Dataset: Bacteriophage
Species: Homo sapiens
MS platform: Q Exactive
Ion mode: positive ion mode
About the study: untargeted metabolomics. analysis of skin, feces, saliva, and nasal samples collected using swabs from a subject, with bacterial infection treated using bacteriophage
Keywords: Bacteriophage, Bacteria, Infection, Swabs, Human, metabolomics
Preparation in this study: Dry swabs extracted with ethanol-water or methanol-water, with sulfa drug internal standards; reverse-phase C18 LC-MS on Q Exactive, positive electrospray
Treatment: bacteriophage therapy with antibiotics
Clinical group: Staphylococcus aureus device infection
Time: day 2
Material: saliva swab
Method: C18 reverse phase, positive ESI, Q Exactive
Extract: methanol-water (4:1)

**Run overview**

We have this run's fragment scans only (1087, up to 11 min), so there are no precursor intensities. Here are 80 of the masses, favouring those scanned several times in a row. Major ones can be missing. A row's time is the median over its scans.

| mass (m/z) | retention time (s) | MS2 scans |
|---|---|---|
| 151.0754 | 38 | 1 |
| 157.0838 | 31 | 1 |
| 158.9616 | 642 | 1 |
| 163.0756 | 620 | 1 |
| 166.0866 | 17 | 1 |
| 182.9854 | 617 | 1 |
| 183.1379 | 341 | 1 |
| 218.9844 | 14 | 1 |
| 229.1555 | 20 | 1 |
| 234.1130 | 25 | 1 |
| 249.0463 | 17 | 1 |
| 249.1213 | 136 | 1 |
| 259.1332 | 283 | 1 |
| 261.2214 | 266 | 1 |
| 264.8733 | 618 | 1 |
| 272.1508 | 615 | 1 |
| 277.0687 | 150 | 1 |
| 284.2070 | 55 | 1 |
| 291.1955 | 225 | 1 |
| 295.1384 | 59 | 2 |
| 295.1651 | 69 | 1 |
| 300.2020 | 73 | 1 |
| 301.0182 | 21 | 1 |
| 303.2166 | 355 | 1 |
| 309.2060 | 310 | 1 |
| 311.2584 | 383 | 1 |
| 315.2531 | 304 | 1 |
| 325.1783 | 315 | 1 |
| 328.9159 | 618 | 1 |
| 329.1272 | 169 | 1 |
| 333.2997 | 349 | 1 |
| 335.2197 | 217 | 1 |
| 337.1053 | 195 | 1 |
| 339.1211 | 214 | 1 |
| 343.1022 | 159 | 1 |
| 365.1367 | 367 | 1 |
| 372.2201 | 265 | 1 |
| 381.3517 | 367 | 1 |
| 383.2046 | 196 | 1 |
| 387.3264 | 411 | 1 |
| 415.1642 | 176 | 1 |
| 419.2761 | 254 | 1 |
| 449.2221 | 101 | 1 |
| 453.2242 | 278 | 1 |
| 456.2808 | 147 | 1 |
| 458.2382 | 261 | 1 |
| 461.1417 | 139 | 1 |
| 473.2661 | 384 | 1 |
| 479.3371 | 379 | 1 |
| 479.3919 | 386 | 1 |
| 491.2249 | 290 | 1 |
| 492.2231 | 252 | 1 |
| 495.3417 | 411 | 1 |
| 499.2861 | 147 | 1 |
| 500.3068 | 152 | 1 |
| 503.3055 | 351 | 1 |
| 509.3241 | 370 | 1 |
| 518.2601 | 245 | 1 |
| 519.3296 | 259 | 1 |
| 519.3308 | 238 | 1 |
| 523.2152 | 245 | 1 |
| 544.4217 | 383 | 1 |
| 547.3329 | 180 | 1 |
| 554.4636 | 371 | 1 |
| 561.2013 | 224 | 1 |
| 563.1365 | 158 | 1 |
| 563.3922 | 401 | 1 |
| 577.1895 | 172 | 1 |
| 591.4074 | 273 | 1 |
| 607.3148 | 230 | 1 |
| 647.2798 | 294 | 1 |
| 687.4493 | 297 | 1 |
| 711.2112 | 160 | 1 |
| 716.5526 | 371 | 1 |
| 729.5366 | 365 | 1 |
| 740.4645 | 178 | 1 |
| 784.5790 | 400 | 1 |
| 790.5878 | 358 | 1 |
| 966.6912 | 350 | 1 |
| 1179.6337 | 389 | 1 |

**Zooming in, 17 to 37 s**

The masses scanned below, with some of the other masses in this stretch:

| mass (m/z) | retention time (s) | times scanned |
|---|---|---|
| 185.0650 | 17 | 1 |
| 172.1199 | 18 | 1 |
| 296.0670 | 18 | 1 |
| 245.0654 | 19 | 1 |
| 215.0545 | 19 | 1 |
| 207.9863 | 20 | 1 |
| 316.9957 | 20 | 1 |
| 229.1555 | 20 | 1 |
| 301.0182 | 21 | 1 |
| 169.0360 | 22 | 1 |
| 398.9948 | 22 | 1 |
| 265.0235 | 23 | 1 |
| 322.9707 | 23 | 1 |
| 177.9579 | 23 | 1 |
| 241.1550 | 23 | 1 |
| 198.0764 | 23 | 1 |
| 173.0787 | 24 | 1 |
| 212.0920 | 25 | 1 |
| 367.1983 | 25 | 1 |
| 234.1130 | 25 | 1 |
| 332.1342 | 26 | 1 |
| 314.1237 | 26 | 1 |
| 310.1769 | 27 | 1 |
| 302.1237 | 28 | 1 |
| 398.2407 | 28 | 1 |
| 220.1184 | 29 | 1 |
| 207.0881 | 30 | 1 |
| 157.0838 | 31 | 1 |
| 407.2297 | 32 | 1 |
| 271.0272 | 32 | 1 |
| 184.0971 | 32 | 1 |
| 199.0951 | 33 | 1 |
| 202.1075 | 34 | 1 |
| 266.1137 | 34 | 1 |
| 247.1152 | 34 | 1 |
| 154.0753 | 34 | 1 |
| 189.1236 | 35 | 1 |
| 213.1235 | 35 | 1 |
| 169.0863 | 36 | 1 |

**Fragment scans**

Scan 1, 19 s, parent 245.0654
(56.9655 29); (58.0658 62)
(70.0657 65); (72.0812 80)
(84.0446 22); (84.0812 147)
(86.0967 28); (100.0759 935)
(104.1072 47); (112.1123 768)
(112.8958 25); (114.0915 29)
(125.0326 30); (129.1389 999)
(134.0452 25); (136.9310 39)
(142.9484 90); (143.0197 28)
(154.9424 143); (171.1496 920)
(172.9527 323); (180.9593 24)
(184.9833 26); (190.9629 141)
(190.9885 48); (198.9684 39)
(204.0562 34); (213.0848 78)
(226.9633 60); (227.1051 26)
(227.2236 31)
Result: Small ions: 70.0657 C4H8N+.

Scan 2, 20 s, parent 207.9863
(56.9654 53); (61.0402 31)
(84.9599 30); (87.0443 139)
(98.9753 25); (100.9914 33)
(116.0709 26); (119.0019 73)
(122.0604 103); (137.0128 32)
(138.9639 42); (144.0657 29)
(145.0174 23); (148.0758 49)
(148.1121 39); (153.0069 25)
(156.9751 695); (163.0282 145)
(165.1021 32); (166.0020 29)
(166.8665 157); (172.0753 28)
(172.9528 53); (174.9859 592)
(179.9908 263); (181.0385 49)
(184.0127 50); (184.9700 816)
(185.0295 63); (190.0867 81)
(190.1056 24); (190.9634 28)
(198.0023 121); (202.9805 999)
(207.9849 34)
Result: Likely inorganic or metal-containing ion.

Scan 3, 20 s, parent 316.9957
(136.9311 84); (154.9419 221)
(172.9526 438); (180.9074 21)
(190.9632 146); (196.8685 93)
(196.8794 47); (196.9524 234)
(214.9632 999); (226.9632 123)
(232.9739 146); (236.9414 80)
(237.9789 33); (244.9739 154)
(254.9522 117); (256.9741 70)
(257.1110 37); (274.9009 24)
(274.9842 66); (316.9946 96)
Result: Likely inorganic or metal-containing ion.

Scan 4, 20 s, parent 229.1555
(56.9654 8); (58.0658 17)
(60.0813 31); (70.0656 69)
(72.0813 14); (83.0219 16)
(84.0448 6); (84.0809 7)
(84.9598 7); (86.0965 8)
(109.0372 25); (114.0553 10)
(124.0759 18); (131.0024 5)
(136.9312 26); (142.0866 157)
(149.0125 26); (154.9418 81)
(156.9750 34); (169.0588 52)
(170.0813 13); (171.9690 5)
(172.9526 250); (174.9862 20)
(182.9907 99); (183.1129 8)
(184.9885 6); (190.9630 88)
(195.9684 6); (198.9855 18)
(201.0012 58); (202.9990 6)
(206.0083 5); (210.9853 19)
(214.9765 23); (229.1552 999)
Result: Small ions: 170.0813 C8H12NO3+, 142.0866 C7H12NO2+, 124.0759 C7H10NO+, 72.0813 C4H10N+, 70.0656 C4H8N+, 60.0813 C3H10N+, 58.0658 C3H8N+. Commonly read as 70.0656 (proline immonium), though other structures fit.

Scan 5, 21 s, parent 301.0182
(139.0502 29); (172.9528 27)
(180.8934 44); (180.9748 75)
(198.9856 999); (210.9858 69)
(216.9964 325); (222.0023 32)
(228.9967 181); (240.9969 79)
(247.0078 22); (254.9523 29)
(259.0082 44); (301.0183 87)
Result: Likely inorganic or metal-containing ion. A better scan would help confirm this.

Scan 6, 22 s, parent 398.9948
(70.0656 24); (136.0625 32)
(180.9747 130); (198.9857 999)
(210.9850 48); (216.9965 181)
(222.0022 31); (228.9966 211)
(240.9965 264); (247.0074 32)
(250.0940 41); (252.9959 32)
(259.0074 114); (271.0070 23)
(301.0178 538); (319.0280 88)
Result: Neutral losses: H3PO4 to 301.0178. Ranked ion formulas (unconfirmed): C10H9N4NaO10P+ 0.09.

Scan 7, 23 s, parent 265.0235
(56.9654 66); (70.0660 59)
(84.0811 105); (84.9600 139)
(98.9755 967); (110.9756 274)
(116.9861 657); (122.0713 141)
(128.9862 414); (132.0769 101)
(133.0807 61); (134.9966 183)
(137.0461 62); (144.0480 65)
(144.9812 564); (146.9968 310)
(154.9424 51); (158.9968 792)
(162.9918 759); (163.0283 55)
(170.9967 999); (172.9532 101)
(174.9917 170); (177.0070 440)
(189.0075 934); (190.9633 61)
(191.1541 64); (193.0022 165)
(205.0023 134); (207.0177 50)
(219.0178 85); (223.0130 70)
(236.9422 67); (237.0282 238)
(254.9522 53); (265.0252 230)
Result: Reads as calcium adduct ion (CaC7H13O8+).

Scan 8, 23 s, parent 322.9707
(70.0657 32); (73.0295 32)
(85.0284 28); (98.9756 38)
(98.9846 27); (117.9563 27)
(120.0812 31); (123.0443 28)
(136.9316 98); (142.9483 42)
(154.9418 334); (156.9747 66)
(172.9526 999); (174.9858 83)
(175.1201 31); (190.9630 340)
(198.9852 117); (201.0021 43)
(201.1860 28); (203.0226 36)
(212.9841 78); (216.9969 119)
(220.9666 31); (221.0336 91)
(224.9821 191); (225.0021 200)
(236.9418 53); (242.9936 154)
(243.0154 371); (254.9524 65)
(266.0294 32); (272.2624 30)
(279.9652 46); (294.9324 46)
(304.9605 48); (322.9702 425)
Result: Likely inorganic or metal-containing ion.

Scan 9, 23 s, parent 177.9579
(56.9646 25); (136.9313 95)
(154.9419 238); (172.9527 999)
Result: Likely inorganic or metal-containing ion.

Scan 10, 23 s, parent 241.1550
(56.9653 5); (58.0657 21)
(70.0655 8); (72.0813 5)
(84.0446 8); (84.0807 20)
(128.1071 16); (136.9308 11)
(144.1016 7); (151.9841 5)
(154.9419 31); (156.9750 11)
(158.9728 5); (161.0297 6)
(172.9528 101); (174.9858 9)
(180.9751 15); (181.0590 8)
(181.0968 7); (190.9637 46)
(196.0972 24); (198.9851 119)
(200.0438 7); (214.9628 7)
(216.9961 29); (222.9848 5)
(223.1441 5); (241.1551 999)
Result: Tentative composition C12H21N2O3+. This spectrum alone may not be enough to confirm it.

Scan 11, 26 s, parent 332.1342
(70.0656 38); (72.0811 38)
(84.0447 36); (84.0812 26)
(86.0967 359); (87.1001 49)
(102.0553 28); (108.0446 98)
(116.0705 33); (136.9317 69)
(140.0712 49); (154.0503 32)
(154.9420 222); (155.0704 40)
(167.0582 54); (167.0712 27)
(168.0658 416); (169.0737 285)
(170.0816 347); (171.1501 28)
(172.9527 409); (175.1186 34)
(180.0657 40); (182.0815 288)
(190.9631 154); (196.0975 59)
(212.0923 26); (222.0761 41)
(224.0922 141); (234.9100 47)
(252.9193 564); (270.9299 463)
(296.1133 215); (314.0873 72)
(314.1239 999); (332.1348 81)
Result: Likely formula C14H21NO8 ([M+H]+, ion C14H22NO8+).
Assigned peaks:
- m/z 86.0967 C5H12N+
- m/z 108.0446 C6H6NO+
- m/z 140.0712 C7H10NO2+
- m/z 168.0658 C8H10NO3+
- m/z 169.0737 C8H11NO3+•
- m/z 170.0816 C8H12NO3+
- m/z 180.0657 C9H10NO3+
- m/z 182.0815 C9H12NO3+
- m/z 196.0975 C10H14NO3+
- m/z 222.0761 C11H12NO4+
- m/z 224.0922 C11H14NO4+
- m/z 296.1133 C14H18NO6+ (loss of 2 H2O)
- m/z 314.1239 C14H20NO7+ (loss of H2O)
- m/z 332.1348 precursor

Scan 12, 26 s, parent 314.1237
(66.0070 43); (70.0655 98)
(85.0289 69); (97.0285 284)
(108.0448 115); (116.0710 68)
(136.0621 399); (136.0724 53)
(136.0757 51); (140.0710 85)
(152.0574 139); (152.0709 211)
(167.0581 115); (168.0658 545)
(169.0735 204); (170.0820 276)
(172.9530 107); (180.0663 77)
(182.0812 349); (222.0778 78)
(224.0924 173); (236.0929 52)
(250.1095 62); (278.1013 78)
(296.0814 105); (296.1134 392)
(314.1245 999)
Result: Comes out with scan 11, and together they fit one molecule, C14H21NO8, as [M+H]+ there and [M+H-H2O]+ here. So this ion is probably C14H20NO7+.
Assigned peaks:
- m/z 70.0655 C4H8N+
- m/z 85.0289 C4H5O2+
- m/z 97.0285 C5H5O2+
- m/z 108.0448 C6H6NO+
- m/z 116.0710 C5H10NO2+
- m/z 136.0757 C8H10NO+
- m/z 140.0710 C7H10NO2+
- m/z 152.0709 C8H10NO2+
- m/z 167.0581 C8H9NO3+•
- m/z 168.0658 C8H10NO3+
- m/z 169.0735 C8H11NO3+•
- m/z 170.0820 C8H12NO3+
- m/z 180.0663 C9H10NO3+
- m/z 182.0812 C9H12NO3+
- m/z 224.0924 C11H14NO4+ (loss of C3H6O3)
- m/z 236.0929 C12H14NO4+ (loss of C2H6O3)
- m/z 296.1134 C14H18NO6+ (loss of H2O)
- m/z 314.1245 precursor

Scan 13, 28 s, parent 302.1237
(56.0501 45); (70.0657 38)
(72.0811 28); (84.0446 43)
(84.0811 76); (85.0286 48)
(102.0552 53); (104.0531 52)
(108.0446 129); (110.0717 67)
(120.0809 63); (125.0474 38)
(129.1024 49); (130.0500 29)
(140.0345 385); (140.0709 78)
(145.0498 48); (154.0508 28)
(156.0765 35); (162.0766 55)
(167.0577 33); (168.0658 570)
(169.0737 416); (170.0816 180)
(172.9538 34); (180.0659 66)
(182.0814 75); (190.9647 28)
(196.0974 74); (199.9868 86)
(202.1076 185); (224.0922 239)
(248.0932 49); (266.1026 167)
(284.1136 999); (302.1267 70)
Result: Likely formula C13H19NO7 ([M+H]+, ion C13H20NO7+).
Assigned peaks:
- m/z 56.0501 C3H6N+
- m/z 84.0446 C4H6NO+
- m/z 84.0811 C5H10N+
- m/z 85.0286 C4H5O2+
- m/z 102.0552 C4H8NO2+
- m/z 108.0446 C6H6NO+
- m/z 120.0809 C8H10N+
- m/z 140.0345 C6H6NO3+
- m/z 140.0709 C7H10NO2+
- m/z 145.0498 C6H9O4+
- m/z 162.0766 C6H12NO4+
- m/z 168.0658 C8H10NO3+
- m/z 169.0737 C8H11NO3+•
- m/z 170.0816 C8H12NO3+
- m/z 180.0659 C9H10NO3+
- m/z 182.0814 C9H12NO3+
- m/z 196.0974 C10H14NO3+
- m/z 202.1076 C9H16NO4+
- m/z 224.0922 C11H14NO4+ (loss of C2H6O3)
- m/z 266.1026 C13H16NO5+ (loss of 2 H2O)
- m/z 284.1136 C13H18NO6+ (loss of H2O)
- m/z 302.1267 precursor

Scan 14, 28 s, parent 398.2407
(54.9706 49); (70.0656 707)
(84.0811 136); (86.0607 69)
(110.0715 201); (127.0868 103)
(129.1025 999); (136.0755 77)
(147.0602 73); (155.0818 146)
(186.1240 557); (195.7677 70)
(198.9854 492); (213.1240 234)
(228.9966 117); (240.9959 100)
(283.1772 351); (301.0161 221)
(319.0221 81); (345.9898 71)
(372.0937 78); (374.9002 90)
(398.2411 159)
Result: Small ions: 155.0818 C7H11N2O2+, 136.0755 C8H10NO+, 129.1025 C6H13N2O+, 127.0868 C6H11N2O+, 110.0715 C5H8N3+, 86.0607 C4H8NO+, 84.0811 C5H10N+, 70.0656 C4H8N+. Commonly read as 110.0715 (histidine immonium), 70.0656 (proline immonium), though other structures fit.

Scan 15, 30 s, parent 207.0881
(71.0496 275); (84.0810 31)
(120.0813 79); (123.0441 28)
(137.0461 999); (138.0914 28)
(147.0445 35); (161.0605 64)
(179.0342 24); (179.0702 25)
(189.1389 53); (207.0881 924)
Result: Likely formula C9H10N4O2 ([M+H]+, ion C9H11N4O2+). Likely class: Imidazopyrimidines.
Assigned peaks:
- m/z 71.0496 C4H7O+
- m/z 120.0813 C8H10N+ (loss of CHN3O2)
- m/z 137.0461 C5H5N4O+ (loss of C4H6O)
- m/z 207.0881 precursor
Chance of each structure for C9H10N4O2 [M+H]+:
- CC(=O)CCn1cnc2c(=O)[nH]cnc21 (in silico) (0.13)
- CC(=O)CCn1cnc2nc[nH]c(=O)c21 (in silico) (0.07)
- 9-(oxolan-2-yl)-1H-purin-6-one, O=c1[nH]cnc2c1ncn2C1CCCO1 (0.04)
- none of these (0.76)

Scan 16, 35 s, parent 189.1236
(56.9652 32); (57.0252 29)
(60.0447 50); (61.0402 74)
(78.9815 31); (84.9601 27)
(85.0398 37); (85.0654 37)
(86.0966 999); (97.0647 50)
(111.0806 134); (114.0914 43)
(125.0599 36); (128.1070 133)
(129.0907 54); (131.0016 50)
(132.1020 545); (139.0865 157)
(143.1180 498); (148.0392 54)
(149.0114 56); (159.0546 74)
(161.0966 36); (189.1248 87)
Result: Likely formula C8H16N2O3 ([M+H]+, ion C8H17N2O3+).
Assigned peaks:
- m/z 60.0447 C2H6NO+
- m/z 86.0966 C5H12N+
- m/z 97.0647 C6H9O+ (loss of C2H8N2O2)
- m/z 111.0806 C7H11O+ (loss of CH6N2O2)
- m/z 114.0914 C6H12NO+ (loss of C2H5NO2)
- m/z 128.1070 C7H14NO+ (loss of CH3NO2)
- m/z 129.0907 C7H13O2+ (loss of CH4N2O)
- m/z 132.1020 C6H14NO2+ (loss of C2H3NO)
- m/z 139.0865 C7H11N2O+
- m/z 143.1180 C7H15N2O+ (loss of CH2O2)
- m/z 189.1248 precursor
Chance of each structure for C8H16N2O3 [M+H]+:
- Gly-Ile, CCC(C)C(NC(=O)CN)C(=O)O (0.15)
- Gly-Leu, CC(C)CC(NC(=O)CN)C(=O)O (0.12)
- none of these (0.73)

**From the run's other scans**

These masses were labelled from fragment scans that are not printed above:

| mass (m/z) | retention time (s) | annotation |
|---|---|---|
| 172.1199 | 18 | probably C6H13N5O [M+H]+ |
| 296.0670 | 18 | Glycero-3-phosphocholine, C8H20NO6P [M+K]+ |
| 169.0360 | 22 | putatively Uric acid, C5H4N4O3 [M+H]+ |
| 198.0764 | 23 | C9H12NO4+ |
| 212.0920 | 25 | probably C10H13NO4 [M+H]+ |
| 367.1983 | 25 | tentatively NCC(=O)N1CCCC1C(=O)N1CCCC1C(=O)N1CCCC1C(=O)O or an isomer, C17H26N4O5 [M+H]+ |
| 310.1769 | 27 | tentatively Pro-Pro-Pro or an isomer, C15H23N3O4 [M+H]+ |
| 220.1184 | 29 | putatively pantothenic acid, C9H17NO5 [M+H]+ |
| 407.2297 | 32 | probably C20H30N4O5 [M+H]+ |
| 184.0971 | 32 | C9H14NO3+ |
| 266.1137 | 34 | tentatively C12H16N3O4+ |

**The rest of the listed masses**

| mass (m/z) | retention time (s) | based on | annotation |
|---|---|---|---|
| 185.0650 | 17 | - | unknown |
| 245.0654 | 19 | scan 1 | unknown |
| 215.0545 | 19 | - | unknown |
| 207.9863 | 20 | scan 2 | probably an inorganic or metal-containing ion |
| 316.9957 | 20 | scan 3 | probably an inorganic or metal-containing ion |
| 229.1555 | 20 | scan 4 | unknown |
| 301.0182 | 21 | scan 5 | probably an inorganic or metal-containing ion |
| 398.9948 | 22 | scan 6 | unknown |
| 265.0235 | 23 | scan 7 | probably a calcium adduct ion |
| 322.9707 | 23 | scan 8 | probably an inorganic or metal-containing ion |
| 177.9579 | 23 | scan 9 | probably an inorganic or metal-containing ion |
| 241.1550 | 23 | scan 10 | tentatively C12H21N2O3+ |
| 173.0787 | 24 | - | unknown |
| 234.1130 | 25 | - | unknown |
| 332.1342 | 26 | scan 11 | probably C14H21NO8 [M+H]+ |
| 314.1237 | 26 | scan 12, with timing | probably [M+H-H2O]+ of the molecule that gives 332.1342 (C14H21NO8) |
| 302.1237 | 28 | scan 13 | probably C13H19NO7 [M+H]+ |
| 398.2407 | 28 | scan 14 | unknown |
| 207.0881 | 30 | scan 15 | probably C9H10N4O2 [M+H]+ |
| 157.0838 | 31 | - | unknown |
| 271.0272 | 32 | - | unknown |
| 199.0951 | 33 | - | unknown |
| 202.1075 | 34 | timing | probably [M+H-H2O]+ of the molecule that gives 220.1184 (putatively pantothenic acid) |
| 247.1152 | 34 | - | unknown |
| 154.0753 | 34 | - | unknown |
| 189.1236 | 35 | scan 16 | probably C8H16N2O3 [M+H]+ |
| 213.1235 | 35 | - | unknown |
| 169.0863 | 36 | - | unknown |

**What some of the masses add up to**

- At 26 s, 2 masses probably come from one molecule, C14H21NO8: 332.1342 [M+H]+ and 314.1237 [M+H-H2O]+.
- At 29 s, 2 masses probably come from one molecule, putatively pantothenic acid (C9H17NO5): 220.1184 [M+H]+ and 202.1075 [M+H-H2O]+.